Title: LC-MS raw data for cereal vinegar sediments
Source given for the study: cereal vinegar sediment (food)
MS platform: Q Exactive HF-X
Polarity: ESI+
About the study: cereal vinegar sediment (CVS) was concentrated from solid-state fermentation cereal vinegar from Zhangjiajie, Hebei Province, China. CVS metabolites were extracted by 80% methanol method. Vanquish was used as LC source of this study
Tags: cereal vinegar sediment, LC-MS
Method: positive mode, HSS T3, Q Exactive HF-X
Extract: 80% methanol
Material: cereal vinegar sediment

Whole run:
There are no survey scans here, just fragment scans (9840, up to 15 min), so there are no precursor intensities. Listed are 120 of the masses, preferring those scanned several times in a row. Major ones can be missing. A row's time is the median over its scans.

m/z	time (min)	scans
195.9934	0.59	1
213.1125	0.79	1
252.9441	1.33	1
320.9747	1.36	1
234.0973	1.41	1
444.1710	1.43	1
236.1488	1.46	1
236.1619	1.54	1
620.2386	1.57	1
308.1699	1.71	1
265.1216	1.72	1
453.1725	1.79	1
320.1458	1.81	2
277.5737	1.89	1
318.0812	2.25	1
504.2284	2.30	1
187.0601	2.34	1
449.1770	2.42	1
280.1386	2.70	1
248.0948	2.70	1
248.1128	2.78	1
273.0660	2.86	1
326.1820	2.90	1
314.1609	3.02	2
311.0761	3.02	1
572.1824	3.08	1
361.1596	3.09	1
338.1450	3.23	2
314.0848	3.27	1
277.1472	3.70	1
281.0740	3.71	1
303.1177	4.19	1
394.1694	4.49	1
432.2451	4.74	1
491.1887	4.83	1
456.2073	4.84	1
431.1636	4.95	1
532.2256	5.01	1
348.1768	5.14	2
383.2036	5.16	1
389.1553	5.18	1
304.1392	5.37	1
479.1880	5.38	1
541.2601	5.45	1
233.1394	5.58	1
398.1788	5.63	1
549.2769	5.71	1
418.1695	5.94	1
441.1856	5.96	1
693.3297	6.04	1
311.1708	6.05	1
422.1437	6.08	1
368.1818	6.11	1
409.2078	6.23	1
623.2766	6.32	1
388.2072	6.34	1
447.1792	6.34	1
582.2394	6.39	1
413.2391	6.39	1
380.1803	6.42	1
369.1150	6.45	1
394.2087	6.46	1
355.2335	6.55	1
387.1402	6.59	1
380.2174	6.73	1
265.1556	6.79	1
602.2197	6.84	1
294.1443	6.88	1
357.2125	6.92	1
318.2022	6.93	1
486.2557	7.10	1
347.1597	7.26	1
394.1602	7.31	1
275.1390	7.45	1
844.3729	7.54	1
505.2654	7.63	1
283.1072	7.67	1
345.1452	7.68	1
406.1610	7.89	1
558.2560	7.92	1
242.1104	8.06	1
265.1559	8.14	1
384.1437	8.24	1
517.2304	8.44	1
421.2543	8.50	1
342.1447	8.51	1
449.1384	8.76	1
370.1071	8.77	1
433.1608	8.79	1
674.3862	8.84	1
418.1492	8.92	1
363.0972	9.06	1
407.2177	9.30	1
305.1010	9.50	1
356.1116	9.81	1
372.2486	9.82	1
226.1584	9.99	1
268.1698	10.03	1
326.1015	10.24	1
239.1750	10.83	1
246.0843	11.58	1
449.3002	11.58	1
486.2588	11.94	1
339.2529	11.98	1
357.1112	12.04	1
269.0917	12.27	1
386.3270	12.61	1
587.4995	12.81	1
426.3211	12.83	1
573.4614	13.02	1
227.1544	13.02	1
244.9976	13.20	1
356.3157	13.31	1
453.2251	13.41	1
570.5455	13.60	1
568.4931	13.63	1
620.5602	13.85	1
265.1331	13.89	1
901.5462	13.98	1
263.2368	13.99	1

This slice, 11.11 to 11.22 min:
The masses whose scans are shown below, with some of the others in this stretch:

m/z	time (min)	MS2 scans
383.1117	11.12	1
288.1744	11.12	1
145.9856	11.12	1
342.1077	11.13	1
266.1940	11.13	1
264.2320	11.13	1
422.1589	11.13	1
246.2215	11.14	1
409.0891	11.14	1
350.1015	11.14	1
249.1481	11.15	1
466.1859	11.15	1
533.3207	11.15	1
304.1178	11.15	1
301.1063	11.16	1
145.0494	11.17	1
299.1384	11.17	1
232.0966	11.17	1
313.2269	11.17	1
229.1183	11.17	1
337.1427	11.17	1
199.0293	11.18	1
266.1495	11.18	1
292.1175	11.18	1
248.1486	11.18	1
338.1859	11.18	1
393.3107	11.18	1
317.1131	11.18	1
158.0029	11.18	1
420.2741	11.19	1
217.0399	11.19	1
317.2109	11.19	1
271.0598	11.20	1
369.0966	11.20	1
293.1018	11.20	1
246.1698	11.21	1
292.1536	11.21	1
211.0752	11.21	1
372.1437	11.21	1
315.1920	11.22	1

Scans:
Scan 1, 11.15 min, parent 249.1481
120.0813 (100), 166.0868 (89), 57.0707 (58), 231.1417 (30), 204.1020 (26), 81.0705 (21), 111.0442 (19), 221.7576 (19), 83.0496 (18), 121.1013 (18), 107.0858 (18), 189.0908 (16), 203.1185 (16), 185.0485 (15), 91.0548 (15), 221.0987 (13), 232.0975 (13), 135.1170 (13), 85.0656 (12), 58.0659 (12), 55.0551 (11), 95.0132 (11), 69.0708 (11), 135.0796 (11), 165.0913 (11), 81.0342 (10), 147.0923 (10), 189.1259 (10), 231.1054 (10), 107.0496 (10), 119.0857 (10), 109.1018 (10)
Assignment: Fragments with one fitting formula: 135.1170 C10H15+, 121.1013 C9H13+, 119.0857 C9H11+, 111.0442 C6H7O2+, 109.1018 C8H13+, 107.0858 C8H11+, 107.0496 C7H7O+, 95.0132 C5H3O2+, 91.0548 C7H7+, 85.0656 C5H9O+, 83.0496 C5H7O+, 81.0705 C6H9+, 81.0342 C5H5O+, 58.0659 C3H8N+.

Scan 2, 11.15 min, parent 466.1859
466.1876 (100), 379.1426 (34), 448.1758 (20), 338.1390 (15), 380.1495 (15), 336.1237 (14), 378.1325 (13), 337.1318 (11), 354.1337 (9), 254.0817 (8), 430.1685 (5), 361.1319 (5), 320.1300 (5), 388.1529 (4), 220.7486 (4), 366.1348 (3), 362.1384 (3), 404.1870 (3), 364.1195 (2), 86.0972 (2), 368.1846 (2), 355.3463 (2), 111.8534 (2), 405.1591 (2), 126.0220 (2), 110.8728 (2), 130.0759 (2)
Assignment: Ion formula probably C26H28NO7+.

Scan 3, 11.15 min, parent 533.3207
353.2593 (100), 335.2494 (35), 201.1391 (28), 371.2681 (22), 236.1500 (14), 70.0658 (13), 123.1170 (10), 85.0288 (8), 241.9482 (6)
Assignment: Ranked ion formulas (unconfirmed): C29H45N2O7+, score 0.10. Precursor loses C6H12O6 to 353.2593. Fragments with one fitting formula: 123.1170 C9H15+, 85.0288 C4H5O2+, 70.0658 C4H8N+.

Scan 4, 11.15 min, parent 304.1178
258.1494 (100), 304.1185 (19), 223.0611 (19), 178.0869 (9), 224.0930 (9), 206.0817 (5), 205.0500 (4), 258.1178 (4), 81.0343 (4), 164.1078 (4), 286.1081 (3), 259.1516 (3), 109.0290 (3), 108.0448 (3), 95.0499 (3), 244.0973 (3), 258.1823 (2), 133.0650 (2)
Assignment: Composition C16H18NO5+; not identified further. This ion alone may not settle the call. Much of the strong signal is not assigned to this ion.

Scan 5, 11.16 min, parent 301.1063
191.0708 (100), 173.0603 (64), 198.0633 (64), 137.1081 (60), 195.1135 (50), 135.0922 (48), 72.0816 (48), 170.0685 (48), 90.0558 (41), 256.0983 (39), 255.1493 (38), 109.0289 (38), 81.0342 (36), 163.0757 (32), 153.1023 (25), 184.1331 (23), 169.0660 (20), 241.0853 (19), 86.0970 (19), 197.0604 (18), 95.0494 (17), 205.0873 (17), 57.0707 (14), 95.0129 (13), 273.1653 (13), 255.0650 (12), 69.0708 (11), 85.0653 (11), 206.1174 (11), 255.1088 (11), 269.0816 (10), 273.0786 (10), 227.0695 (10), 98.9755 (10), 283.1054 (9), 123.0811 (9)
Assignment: Precursor loses CH4O to 269.0816, C2H6O to 255.0650, C2H4O2 to 241.0853, C5H8O4 to 169.0660. Fragments with one fitting formula: 137.1081 C8H13N2+, 135.0922 C8H11N2+, 123.0811 C8H11O+, 109.0289 C6H5O2+, 95.0494 C6H7O+, 95.0129 C5H3O2+, 90.0558 C3H8NO2+, 86.0970 C5H12N+, 85.0653 C5H9O+, 81.0342 C5H5O+, 72.0816 C4H10N+, 57.0707 C4H9+.

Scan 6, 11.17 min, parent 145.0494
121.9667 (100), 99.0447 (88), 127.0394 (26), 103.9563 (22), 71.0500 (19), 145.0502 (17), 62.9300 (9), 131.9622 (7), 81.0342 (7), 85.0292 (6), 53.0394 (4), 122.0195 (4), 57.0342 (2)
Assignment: Composition C6H9O4+; not identified further. Estimated probability 0.99.
Fragment ions:
71.0500 C4H7O+ loss of C2H2O3
81.0342 C5H5O+ loss of CH2O2 + H2O
85.0292 C4H5O2+ loss of C2H4O2
99.0447 C5H7O2+ loss of CH2O2
127.0394 C6H7O3+ loss of H2O
145.0502 precursor

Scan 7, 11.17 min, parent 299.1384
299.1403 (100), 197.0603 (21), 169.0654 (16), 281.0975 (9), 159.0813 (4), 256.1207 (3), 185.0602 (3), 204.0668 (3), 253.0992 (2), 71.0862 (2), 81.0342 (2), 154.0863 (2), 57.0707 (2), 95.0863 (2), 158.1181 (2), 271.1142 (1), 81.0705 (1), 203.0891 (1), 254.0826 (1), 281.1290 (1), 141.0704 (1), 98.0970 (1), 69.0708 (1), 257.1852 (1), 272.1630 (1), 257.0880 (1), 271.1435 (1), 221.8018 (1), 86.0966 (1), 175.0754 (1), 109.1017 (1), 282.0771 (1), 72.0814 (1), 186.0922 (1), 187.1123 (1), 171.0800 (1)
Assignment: Fragments with one fitting formula: 158.1181 C8H16NO2+, 141.0704 C11H9+, 98.0970 C6H12N+, 95.0863 C7H11+, 81.0705 C6H9+, 81.0342 C5H5O+, 71.0862 C5H11+, 57.0707 C4H9+.

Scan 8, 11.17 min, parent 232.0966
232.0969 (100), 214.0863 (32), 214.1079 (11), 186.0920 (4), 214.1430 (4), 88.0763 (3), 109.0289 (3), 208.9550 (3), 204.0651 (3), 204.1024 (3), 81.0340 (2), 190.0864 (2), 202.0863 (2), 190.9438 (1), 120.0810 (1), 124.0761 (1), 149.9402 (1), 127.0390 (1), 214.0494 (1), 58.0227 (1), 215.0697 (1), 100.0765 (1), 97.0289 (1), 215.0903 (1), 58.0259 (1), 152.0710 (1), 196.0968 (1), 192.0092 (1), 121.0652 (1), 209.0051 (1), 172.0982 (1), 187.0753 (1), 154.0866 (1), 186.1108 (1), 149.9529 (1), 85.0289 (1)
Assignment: Composition C13H14NO3+; not identified further. Estimated probability 0.97.
Fragment ions:
81.0340 C5H5O+
109.0289 C6H5O2+
120.0810 C8H10N+
124.0761 C7H10NO+
186.0920 C12H12NO+ loss of CH2O2
190.0864 C11H12NO2+ loss of C2H2O
202.0863 C12H12NO2+ loss of CH2O
204.1024 C12H14NO2+ loss of CO
214.0863 C13H12NO2+ loss of H2O
232.0969 precursor

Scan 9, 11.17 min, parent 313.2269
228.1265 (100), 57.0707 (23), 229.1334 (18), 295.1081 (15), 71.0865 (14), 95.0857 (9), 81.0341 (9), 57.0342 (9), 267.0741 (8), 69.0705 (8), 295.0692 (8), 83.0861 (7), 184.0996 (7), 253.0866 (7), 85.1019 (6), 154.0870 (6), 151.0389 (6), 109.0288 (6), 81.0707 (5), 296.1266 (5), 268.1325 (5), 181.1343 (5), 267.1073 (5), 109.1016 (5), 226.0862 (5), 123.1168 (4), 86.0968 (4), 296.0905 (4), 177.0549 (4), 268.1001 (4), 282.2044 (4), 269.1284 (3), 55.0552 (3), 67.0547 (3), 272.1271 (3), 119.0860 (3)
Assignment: Ranked ion formulas (unconfirmed): C20H29N2O+, score 0.24. Fragments with one fitting formula: 109.0288 C6H5O2+, 95.0857 C7H11+, 85.1019 C6H13+, 83.0861 C6H11+, 81.0707 C6H9+, 81.0341 C5H5O+, 69.0705 C5H9+, 57.0342 C3H5O+.

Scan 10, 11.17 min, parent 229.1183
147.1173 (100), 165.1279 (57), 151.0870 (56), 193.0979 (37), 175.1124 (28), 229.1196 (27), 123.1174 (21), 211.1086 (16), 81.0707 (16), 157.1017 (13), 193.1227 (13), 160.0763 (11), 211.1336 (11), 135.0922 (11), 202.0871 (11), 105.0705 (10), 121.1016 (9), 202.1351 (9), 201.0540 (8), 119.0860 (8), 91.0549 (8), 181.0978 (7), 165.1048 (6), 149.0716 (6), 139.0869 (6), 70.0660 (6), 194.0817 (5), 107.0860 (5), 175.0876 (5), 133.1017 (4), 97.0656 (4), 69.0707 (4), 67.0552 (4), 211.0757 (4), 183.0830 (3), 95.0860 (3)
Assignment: Composition C10H17N2O4+; not identified further. This scan alone may not settle the call.

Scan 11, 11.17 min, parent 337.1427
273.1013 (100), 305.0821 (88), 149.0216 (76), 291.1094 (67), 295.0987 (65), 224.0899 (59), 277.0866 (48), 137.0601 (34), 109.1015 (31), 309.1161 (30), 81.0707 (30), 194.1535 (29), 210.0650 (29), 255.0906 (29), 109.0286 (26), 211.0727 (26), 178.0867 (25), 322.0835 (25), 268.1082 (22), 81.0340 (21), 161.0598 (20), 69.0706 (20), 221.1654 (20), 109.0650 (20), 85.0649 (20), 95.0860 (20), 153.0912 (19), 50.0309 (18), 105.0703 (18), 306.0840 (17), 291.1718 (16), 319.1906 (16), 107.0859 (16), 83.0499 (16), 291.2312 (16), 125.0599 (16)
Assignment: Fragments with one fitting formula: 125.0599 C7H9O2+, 109.1015 C8H13+, 109.0650 C7H9O+, 109.0286 C6H5O2+, 107.0859 C8H11+, 105.0703 C8H9+, 95.0860 C7H11+, 85.0649 C5H9O+, 83.0499 C5H7O+, 81.0707 C6H9+, 81.0340 C5H5O+, 69.0706 C5H9+.

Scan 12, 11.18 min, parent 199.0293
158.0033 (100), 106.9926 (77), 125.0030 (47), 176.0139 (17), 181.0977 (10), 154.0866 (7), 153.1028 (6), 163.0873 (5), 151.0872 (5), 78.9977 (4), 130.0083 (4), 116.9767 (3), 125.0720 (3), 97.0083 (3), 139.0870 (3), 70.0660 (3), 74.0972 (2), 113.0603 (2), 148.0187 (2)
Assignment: Not annotated.

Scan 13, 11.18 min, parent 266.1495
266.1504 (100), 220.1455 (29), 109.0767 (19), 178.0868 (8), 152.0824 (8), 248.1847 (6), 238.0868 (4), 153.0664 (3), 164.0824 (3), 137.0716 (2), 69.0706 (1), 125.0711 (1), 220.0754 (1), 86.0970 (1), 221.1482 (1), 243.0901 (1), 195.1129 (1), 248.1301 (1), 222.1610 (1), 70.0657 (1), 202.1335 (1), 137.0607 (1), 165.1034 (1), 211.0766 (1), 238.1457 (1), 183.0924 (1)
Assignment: Ion formula probably C13H20N3O3+. Estimated probability 0.88. Class: Carboxylic acids and derivatives.
Fragment ions:
69.0706 C5H9+
109.0767 C6H9N2+
137.0716 C7H9N2O+
152.0824 C7H10N3O+
153.0664 C7H9N2O2+
164.0824 C8H10N3O+
178.0868 C10H12NO2+ loss of C3H8N2O
220.1455 C12H18N3O+ loss of CH2O2
266.1504 precursor

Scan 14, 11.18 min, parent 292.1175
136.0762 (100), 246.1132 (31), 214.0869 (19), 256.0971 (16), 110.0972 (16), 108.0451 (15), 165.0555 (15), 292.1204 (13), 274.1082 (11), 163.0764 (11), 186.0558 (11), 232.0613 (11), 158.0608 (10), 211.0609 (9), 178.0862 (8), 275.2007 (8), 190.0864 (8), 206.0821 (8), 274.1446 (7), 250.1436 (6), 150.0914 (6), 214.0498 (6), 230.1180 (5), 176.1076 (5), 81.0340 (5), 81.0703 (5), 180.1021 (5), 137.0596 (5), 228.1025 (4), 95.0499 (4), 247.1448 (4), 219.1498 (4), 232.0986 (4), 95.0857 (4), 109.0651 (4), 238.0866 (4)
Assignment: Ion C15H18NO5+, likely [M+H]+ of C15H17NO5; structure open. Estimated probability 0.86.
Fragment ions:
81.0340 C5H5O+
81.0703 C6H9+
95.0499 C6H7O+
108.0451 C6H6NO+
110.0972 C7H12N+
136.0762 C8H10NO+
137.0596 C8H9O2+
150.0914 C9H12NO+
158.0608 C10H8NO+
163.0764 C10H11O2+
165.0555 C9H9O3+
176.1076 C11H14NO+
178.0862 C10H12NO2+
180.1021 C10H14NO2+
186.0558 C11H8NO2+
190.0864 C11H12NO2+
206.0821 C11H12NO3+ loss of C4H6O2
211.0609 C10H11O5+ loss of C5H7N
214.0869 C13H12NO2+ loss of C2H6O3
228.1025 C14H14NO2+ loss of CH2O2 + H2O
230.1180 C14H16NO2+ loss of CH2O3
232.0613 C12H10NO4+ loss of C3H8O
232.0986 C13H14NO3+ loss of C2H4O2
246.1132 C14H16NO3+ loss of CH2O2
256.0971 C15H14NO3+ loss of 2 H2O
274.1082 C15H16NO4+ loss of H2O
292.1204 precursor

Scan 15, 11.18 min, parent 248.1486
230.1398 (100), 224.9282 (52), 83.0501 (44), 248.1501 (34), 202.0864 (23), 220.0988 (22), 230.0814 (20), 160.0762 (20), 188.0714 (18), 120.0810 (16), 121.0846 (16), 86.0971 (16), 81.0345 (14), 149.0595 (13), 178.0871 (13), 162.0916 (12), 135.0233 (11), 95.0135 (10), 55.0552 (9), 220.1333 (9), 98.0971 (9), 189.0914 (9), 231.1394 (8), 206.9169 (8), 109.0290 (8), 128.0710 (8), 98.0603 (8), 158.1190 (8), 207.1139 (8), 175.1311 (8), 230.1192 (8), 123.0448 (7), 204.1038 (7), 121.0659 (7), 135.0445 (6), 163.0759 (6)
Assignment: Precursor loses H2O to 230.1398, C6H10O5 to 86.0971. Fragments with one fitting formula: 128.0710 C6H10NO2+, 120.0810 C8H10N+, 98.0971 C6H12N+, 98.0603 C5H8NO+, 86.0971 C5H12N+.

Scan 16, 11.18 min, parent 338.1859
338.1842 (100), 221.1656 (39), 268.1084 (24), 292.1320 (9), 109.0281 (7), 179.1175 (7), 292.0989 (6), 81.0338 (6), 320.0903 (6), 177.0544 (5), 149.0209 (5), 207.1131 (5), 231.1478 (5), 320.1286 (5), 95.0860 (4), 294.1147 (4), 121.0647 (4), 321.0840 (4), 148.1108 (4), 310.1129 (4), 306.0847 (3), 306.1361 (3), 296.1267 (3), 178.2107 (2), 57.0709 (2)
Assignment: Ranked ion formulas (unconfirmed): C20H24N3O2+, score 0.48. Fragments with one fitting formula: 95.0860 C7H11+, 81.0338 C5H5O+.

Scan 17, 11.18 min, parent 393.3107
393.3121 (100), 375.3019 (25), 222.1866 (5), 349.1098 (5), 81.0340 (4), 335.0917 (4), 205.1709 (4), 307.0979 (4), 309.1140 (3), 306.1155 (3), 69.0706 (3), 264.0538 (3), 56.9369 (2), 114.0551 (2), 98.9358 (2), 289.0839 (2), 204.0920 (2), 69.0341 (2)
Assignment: Composition C23H41N2O3+; not identified further. Estimated probability 0.90.
Fragment ions:
69.0341 C4H5O+
69.0706 C5H9+
81.0340 C5H5O+
114.0551 C5H8NO2+
205.1709 C13H21N2+
222.1866 C14H24NO+
375.3019 C23H39N2O2+ loss of H2O
393.3121 precursor

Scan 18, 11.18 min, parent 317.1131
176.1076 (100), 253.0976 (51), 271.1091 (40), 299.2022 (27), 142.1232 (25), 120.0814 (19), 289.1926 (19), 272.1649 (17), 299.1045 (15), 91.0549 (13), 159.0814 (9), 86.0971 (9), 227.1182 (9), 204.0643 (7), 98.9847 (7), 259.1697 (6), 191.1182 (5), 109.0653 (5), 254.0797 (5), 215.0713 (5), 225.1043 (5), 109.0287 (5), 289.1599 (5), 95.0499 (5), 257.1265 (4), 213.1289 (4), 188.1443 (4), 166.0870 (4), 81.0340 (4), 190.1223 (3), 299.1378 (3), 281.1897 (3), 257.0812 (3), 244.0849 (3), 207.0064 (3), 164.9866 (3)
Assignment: Ion C16H17N2O5+, likely [M+H]+ of C16H16N2O5; structure open. Estimated probability 0.82.
Fragment ions:
91.0549 C7H7+
95.0499 C6H7O+
109.0287 C6H5O2+
109.0653 C7H9O+
120.0814 C8H10N+
159.0814 C11H11O+
176.1076 C11H14NO+
213.1289 C15H17O+
215.0713 C13H11O3+
225.1043 C14H13N2O+ loss of C2H4O4
227.1182 C14H15N2O+ loss of C2H2O4
253.0976 C15H13N2O2+ loss of CH2O2 + H2O
271.1091 C15H15N2O3+ loss of CH2O2
299.1045 C16H15N2O4+ loss of H2O

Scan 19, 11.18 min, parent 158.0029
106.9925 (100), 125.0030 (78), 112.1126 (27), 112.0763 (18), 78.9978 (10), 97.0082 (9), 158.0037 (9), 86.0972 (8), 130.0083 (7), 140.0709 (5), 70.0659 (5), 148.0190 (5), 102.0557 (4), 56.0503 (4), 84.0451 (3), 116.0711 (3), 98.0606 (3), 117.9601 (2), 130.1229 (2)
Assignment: Not annotated.

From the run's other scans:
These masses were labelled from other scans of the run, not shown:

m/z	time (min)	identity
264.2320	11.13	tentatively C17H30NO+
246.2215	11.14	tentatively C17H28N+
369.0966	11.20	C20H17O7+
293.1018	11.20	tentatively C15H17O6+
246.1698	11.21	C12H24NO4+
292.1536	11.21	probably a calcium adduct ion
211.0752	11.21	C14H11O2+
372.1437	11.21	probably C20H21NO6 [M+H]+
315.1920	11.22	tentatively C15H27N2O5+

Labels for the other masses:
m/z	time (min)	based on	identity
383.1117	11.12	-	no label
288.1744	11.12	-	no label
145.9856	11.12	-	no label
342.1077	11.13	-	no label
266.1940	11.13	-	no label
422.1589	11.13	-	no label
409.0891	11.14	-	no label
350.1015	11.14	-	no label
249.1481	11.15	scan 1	no label
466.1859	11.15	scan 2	tentatively C26H28NO7+
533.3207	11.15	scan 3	no label
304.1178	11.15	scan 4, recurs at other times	probably C16H18NO5+ (the spectrum may be mixed) (perhaps background, or a peak's tail)
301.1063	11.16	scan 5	no label
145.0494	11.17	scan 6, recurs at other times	C6H9O4+ (perhaps background, or a peak's tail)
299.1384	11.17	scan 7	no label
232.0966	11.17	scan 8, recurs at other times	C13H14NO3+ (perhaps background, or a peak's tail)
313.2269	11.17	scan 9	no label
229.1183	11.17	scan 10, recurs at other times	probably C10H17N2O4+ (perhaps background, or a peak's tail)
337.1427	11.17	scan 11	no label
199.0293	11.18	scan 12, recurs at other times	no label (perhaps background, or a peak's tail)
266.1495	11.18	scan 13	tentatively C13H20N3O3+
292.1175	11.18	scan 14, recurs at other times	probably C15H17NO5 [M+H]+ (perhaps background, or a peak's tail)
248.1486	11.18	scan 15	no label
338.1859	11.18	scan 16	no label
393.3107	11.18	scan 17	C23H41N2O3+
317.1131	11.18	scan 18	probably C16H16N2O5 [M+H]+
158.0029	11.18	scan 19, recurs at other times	no label (perhaps background, or a peak's tail)
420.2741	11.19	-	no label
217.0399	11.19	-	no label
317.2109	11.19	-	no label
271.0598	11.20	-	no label